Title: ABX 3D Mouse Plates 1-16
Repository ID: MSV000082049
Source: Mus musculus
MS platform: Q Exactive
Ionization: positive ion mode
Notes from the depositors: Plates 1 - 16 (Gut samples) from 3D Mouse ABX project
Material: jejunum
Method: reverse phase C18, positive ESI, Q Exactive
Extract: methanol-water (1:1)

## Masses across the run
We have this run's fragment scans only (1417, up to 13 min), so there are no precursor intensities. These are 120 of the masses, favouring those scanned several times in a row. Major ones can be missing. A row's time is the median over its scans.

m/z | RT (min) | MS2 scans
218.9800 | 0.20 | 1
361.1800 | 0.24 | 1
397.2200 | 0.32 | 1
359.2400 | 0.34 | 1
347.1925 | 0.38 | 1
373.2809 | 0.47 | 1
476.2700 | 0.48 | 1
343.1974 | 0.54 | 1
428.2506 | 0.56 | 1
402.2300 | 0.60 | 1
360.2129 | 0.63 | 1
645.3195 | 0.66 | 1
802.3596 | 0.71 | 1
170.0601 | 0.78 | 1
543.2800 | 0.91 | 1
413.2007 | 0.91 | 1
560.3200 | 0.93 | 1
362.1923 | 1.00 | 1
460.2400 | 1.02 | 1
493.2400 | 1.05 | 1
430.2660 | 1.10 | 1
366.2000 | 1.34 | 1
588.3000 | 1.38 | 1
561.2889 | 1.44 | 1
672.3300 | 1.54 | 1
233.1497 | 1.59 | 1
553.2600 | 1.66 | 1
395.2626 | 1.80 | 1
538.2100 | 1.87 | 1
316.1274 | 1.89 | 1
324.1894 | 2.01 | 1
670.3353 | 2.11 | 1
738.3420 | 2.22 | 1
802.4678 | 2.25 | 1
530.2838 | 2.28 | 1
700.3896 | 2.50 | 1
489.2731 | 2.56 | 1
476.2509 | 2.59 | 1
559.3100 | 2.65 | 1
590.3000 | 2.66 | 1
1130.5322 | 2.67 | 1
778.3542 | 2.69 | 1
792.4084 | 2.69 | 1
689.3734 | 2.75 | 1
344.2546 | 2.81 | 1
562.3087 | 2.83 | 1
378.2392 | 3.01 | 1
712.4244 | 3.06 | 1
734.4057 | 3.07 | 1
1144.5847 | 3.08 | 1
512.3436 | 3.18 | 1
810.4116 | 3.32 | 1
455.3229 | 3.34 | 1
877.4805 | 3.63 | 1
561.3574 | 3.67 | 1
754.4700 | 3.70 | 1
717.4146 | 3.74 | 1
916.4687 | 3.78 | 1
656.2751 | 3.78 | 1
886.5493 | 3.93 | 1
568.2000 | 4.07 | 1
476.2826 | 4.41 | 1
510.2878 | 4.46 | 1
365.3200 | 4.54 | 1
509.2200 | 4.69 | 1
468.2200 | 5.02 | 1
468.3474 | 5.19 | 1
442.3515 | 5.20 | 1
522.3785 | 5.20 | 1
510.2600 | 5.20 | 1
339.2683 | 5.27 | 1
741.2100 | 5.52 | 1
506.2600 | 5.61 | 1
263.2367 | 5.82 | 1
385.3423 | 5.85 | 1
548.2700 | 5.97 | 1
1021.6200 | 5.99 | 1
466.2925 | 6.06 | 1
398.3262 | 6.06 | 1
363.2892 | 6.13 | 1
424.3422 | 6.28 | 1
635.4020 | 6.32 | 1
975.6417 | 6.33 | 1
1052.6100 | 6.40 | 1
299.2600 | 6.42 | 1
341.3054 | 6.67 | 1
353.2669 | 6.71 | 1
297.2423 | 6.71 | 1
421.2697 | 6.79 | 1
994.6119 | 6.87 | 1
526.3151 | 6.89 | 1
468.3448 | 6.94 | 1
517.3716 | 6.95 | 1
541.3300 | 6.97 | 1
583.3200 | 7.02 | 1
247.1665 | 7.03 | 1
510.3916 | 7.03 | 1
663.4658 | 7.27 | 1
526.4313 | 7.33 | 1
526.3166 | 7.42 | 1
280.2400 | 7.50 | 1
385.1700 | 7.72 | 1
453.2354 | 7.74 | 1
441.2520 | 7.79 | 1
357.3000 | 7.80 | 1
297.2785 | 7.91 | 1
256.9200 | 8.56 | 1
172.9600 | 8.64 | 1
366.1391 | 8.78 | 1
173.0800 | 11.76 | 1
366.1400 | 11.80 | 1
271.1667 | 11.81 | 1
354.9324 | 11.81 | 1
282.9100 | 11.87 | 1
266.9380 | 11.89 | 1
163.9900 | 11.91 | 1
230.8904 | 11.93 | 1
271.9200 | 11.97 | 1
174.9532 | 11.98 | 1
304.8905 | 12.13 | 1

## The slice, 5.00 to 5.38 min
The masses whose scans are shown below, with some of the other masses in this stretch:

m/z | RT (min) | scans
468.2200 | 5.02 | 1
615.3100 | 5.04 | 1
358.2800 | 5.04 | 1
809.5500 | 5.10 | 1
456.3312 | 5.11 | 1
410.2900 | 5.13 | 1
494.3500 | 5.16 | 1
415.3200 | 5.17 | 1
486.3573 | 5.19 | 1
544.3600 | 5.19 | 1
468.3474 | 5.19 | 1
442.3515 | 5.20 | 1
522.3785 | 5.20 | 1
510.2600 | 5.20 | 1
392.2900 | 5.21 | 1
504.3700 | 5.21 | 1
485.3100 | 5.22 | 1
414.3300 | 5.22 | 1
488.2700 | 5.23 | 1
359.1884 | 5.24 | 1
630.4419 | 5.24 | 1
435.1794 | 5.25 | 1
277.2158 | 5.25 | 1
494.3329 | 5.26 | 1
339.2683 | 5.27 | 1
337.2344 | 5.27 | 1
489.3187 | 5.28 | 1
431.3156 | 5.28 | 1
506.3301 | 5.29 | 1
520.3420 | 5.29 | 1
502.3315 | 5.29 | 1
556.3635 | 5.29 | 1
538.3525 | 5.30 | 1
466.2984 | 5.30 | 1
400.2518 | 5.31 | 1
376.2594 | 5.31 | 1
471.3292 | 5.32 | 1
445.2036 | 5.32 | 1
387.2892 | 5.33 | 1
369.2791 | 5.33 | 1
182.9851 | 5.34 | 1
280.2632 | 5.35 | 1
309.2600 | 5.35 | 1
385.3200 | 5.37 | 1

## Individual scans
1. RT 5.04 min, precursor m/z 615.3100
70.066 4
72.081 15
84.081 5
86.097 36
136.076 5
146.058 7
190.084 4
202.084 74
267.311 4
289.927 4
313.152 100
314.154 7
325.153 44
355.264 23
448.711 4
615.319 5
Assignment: Fragments with one fitting formula: 86.097 C5H12N+, 72.081 C4H10N+. Often a marker: 86.097 (leucine or isoleucine immonium); isomers are possible. Formula candidates: C33H47N2O7S+ 0.20. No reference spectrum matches.

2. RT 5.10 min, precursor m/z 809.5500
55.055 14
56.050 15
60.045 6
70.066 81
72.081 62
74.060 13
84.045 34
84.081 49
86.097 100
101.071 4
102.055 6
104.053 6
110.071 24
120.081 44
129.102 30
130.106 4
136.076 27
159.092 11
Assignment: Fragments with one fitting formula: 120.081 C8H10N+, 86.097 C5H12N+, 84.081 C5H10N+, 72.081 C4H10N+, 70.066 C4H8N+. Often a marker: 120.081 (phenylalanine immonium), 84.081 (lysine or pipecolate immonium), 70.066 (proline immonium); isomers are possible. Formula: undetermined. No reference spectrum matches.

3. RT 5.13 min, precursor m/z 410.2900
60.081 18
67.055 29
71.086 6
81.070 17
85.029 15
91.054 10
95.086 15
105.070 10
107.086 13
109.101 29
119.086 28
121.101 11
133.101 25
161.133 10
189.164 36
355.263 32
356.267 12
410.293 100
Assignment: CAR 16:3;O, C23H39NO5, [M+H]+; acylcarnitine by its class-specific fragments.

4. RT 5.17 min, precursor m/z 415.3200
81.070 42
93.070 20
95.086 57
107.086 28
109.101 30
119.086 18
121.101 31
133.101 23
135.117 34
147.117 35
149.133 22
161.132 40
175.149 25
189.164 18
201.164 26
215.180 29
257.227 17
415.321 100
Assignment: Ion formula C27H43O3+; adduct and structure open. Estimated probability 1.00. Likely class: Steroids and steroid derivatives.

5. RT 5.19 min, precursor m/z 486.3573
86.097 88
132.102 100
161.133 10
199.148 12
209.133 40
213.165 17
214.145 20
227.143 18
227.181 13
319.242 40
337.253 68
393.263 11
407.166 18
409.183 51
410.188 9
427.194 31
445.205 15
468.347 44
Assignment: Ion formula C30H48NO4+; adduct and structure open. Estimated probability 1.00. Likely class: Steroids and steroid derivatives.

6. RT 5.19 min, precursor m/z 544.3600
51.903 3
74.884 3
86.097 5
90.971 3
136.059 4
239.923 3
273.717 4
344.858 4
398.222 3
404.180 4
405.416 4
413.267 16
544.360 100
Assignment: Ion formula C30H51NNaO6+; adduct and structure open. This scan alone may not settle the call.

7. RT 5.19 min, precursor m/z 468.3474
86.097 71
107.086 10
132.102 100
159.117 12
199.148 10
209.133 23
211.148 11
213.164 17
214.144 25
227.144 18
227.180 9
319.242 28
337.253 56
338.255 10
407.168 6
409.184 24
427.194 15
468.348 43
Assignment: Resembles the [M+H-2H2O]+ spectrum of Ile-DCA (CCC(C)C(NC(=O)CCC(C)C1CCC2C3CCC4CC(O)CCC4(C)C3CC(O)C12C)C(=O)O, m/z 470.3629); the precursor differs by -H2. That gives C30H46NO3+. The link is tentative.

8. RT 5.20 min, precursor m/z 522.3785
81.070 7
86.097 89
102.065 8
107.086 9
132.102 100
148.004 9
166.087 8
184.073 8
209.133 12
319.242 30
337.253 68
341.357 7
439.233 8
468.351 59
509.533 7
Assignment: Leucocholic acid, CC(C)CC(NC(=O)CCC(C)C1CCC2C3C(O)CC4CC(O)CCC4(C)C3CC(O)C12C)C(=O)O or a close isomer (C30H51NO6, [M+H]+). Estimated probability 0.93. Likely class: Steroids and steroid derivatives.
Chance of each structure for C30H51NO6 [M+H]+: Leucocholic acid, CC(C)CC(NC(=O)CCC(C)C1CCC2C3C(O)CC4CC(O)CCC4(C)C3CC(O)C12C)C(=O)O, p=8%; Ile-CA, CCC(C)C(NC(=O)CCC(C)C1CCC2C3C(O)CC4CC(O)CCC4(C)C3CC(O)C12C)C(=O)O, p=6%; CC(CCC(=O)NCCCCCC(=O)O)C1CCC2C3C(O)CC4CC(O)CCC4(C)C3CC(O)C12C, p=6%; CCC(C)C(NC(=O)CCC(C)C1CCC2C3CC(O)C4CC(O)CCC4(C)C3CC(O)C12C)C(=O)O, p=3%; COC(=O)C(NC(=O)CCC(C)C1CCC2C3C(O)CC4CC(O)CCC4(C)C3CC(O)C12C)C(C)C, p=3%; other, p=74%

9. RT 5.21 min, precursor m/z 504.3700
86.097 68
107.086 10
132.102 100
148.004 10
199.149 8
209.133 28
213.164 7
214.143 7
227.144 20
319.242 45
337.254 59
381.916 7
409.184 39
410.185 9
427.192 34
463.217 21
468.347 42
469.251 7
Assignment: Likely Leucocholic acid, CC(C)CC(NC(=O)CCC(C)C1CCC2C3C(O)CC4CC(O)CCC4(C)C3CC(O)C12C)C(=O)O or a close isomer (C30H51NO6, [M+H-H2O]+). Estimated probability 0.71.

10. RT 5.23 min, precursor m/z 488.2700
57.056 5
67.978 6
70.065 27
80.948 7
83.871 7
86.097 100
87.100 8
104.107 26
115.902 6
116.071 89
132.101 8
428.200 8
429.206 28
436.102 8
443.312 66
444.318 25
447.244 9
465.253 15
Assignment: Fragments with one fitting formula: 116.071 C5H10NO2+, 104.107 C5H14NO+, 86.097 C5H12N+, 70.065 C4H8N+. Often a marker: 104.107 (choline), 86.097 (leucine or isoleucine immonium), 70.065 (proline immonium); isomers are possible. Formula: undetermined. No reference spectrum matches.

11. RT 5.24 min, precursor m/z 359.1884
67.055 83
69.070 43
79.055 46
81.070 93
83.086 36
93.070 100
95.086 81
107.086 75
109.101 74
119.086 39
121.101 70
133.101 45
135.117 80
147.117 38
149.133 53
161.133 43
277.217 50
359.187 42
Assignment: Fragments with one fitting formula: 135.117 C10H15+, 95.086 C7H11+, 93.070 C7H9+, 81.070 C6H9+, 67.055 C5H7+. Formula candidates: C18H31O5S+ 0.36; C21H28ClN2O+ 0.15. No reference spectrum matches.

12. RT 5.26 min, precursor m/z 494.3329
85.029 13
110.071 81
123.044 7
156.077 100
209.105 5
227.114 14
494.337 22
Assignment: [M+H]+ of C25H43N5O5; a weak lead is CCCCCCCCCCCCCC(=O)NCC(=O)NC(C)C(=O)NC(Cc1cnc[nH]1)C(=O)O or something close to it. Estimated probability 0.58. Likely class: Polypeptides. This scan alone may not settle the call.

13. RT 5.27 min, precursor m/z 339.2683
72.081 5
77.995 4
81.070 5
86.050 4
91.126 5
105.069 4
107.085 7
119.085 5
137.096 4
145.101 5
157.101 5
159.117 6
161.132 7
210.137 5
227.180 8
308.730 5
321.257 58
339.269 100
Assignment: Best ion formula, uncertain: C24H35O+. Estimated probability 0.85.

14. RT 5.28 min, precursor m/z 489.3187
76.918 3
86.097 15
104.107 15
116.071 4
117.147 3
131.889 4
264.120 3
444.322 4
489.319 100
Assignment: Fragments with one fitting formula: 116.071 C5H10NO2+, 104.107 C5H14NO+, 86.097 C5H12N+. Often a marker: 104.107 (choline), 86.097 (leucine or isoleucine immonium); isomers are possible. Formula: undetermined. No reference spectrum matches.

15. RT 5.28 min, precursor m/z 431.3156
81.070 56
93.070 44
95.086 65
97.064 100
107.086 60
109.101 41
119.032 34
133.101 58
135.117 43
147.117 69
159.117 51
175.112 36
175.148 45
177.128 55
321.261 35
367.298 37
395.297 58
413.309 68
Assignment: [M+H]+ of C27H42O4; a weak lead is CC(CCCC(C)C1CCC2C3C(O)CC4=CC(=O)CCC4(C)C3CCC12C)C(=O)O or something close to it. Estimated probability 0.68. Likely class: Steroids and steroid derivatives.
Chance of each structure for C27H42O4 [M+H]+: CC(CCCC(C)C1CCC2C3C(O)CC4=CC(=O)CCC4(C)C3CCC12C)C(=O)O, p=38%; other, p=62%

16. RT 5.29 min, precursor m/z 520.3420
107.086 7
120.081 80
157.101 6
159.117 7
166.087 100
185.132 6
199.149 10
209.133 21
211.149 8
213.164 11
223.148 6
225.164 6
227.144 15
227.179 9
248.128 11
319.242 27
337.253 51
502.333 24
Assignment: Losses from the precursor: H2O to 502.333. [M+H-2H2O]+ of C33H49NO6, probably Phe-CA, CC(CCC(=O)NC(Cc1ccccc1)C(=O)O)C1CCC2C3C(O)CC4CC(O)CCC4(C)C3CC(O)C12C. Estimated probability 0.86. Likely class: Steroids and steroid derivatives.
Chance of each structure for C33H49NO6 [M+H-2H2O]+: Phe-CA, CC(CCC(=O)NC(Cc1ccccc1)C(=O)O)C1CCC2C3C(O)CC4CC(O)CCC4(C)C3CC(O)C12C, p=86%; other, p=14%

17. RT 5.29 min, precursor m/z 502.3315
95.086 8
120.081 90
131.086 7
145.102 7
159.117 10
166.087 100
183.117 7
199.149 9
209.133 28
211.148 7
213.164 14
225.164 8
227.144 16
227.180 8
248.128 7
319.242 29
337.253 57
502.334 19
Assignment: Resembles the [M+H-2H2O]+ spectrum of Phe-DCA (CC(CCC(=O)NC(Cc1ccccc1)C(=O)O)C1CCC2C3CCC4CC(O)CCC4(C)C3CC(O)C12C, m/z 504.3472); the precursor differs by -H2. Ion formula C33H44NO3+.

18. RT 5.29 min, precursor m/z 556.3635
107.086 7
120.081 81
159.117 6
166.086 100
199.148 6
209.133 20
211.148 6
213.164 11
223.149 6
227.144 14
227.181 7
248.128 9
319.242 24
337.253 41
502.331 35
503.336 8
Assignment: Appears at about the same time as scan 16, and together they fit one molecule, C33H49NO6, as [M+H-2H2O]+ there and [M+H]+ here. Neutral formula C33H49NO6 ([M+H]+); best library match Phe-CA, SMILES C(=O)(CCC(C)C1CCC2C3C(O)CC4CC(O)CCC4(C)C3CC(O)C12C)NC(Cc1ccccc1)C(=O)O.

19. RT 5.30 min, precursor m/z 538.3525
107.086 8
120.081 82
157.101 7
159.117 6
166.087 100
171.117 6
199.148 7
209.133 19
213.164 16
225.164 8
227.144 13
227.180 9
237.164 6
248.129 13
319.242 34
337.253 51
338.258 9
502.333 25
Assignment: Comes out with scan 16, and together they fit one molecule, C33H49NO6, as [M+H-2H2O]+ there and [M+H-H2O]+ here. The ion is then C33H48NO5+.

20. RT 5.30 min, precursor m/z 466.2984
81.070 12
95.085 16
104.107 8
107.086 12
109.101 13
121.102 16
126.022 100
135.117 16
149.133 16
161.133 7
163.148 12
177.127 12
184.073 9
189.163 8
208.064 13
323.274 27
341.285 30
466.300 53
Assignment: Neutral formula C26H45NO5S ([M+H-H2O]+); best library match Taurolithocholic acid, SMILES CC(CCC(=O)NCCS(=O)(=O)O)C1CCC2C3CCC4CC(O)CCC4(C)C3CCC12C. Class: Lipids and lipid-like molecules / Steroids and steroid derivatives.

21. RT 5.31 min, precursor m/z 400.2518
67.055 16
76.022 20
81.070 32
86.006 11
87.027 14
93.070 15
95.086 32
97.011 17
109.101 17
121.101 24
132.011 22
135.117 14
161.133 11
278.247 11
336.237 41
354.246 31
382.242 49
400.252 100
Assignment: Likely formula C21H37NO4S ([M+H]+, ion C21H38NO4S+). Estimated probability 0.70.

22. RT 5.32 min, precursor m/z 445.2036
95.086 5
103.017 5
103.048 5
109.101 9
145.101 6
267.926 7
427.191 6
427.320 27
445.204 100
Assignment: Best ion formula, uncertain: C28H30ClN2O+. This scan alone may not settle the call.

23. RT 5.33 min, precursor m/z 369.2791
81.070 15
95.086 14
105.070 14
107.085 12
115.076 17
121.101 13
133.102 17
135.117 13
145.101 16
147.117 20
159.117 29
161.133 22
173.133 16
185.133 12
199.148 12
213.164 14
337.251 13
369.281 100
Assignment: Ion formula C25H37O2+; adduct and structure open. Estimated probability 1.00. Likely class: Steroids and steroid derivatives.

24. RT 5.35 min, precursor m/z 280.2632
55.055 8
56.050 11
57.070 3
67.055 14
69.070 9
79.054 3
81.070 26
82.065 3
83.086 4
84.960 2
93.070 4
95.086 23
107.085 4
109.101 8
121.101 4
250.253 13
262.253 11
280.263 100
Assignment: Ion formula C18H34NO+; adduct and structure open. Estimated probability 0.99.

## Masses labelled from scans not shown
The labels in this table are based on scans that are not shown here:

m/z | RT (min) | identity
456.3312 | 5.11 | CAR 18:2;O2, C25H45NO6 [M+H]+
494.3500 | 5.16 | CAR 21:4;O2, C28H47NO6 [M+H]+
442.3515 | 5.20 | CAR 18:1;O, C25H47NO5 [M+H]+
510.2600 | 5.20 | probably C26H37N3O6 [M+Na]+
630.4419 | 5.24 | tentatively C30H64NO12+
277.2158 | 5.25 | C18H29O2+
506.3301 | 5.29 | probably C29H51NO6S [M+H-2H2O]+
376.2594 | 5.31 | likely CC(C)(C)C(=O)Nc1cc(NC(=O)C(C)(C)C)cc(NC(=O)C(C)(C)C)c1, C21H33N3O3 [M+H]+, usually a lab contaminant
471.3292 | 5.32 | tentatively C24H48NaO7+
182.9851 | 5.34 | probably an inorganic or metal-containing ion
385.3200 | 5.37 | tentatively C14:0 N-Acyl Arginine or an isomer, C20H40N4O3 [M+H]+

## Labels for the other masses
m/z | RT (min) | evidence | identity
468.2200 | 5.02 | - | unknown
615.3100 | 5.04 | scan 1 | unknown
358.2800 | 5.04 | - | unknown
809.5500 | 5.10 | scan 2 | unknown
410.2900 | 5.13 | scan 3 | CAR 16:3;O, C23H39NO5 [M+H]+
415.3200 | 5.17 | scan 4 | C27H43O3+
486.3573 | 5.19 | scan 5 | C30H48NO4+
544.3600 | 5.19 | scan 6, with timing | probably [M+Na]+ of the molecule that gives 522.3785 (Leucocholic acid or an isomer)
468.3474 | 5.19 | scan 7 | C30H46NO3+
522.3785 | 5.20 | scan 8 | Leucocholic acid or an isomer, C30H51NO6 [M+H]+
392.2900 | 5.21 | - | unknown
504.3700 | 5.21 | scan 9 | likely Leucocholic acid or an isomer, C30H51NO6 [M+H-H2O]+
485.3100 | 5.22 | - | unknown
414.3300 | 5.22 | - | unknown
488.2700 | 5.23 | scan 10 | unknown
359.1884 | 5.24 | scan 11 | unknown
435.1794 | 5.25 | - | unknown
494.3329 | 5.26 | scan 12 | tentatively CCCCCCCCCCCCCC(=O)NCC(=O)NC(C)C(=O)NC(Cc1cnc[nH]1)C(=O)O or an isomer, C25H43N5O5 [M+H]+
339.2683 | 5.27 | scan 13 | tentatively C24H35O+
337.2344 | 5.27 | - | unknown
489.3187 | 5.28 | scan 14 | unknown
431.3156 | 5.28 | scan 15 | tentatively CC(CCCC(C)C1CCC2C3C(O)CC4=CC(=O)CCC4(C)C3CCC12C)C(=O)O or an isomer, C27H42O4 [M+H]+
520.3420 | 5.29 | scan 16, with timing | probably [M+H-2H2O]+ of the molecule that gives 556.3635 (putatively Phe-CA)
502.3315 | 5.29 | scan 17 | C33H44NO3+
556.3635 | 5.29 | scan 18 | putatively Phe-CA, C33H49NO6 [M+H]+
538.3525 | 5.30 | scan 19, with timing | probably [M+H-H2O]+ of the molecule that gives 556.3635 (putatively Phe-CA)
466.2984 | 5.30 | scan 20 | putatively Taurolithocholic acid, C26H45NO5S [M+H-H2O]+
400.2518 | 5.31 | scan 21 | probably C21H37NO4S [M+H]+
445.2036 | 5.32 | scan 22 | tentatively C28H30ClN2O+
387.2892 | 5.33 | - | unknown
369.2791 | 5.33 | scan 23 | C25H37O2+
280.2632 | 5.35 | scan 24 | C18H34NO+
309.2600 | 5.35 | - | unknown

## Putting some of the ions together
- At 5.20 min, 2 masses probably come from one molecule, Leucocholic acid or an isomer (C30H51NO6): 522.3785 [M+H]+ and 544.3600 [M+Na]+.
- At 5.29 min, 3 masses probably come from one molecule, putatively Phe-CA (C33H49NO6): 556.3635 [M+H]+, 538.3525 [M+H-H2O]+ and 520.3420 [M+H-2H2O]+.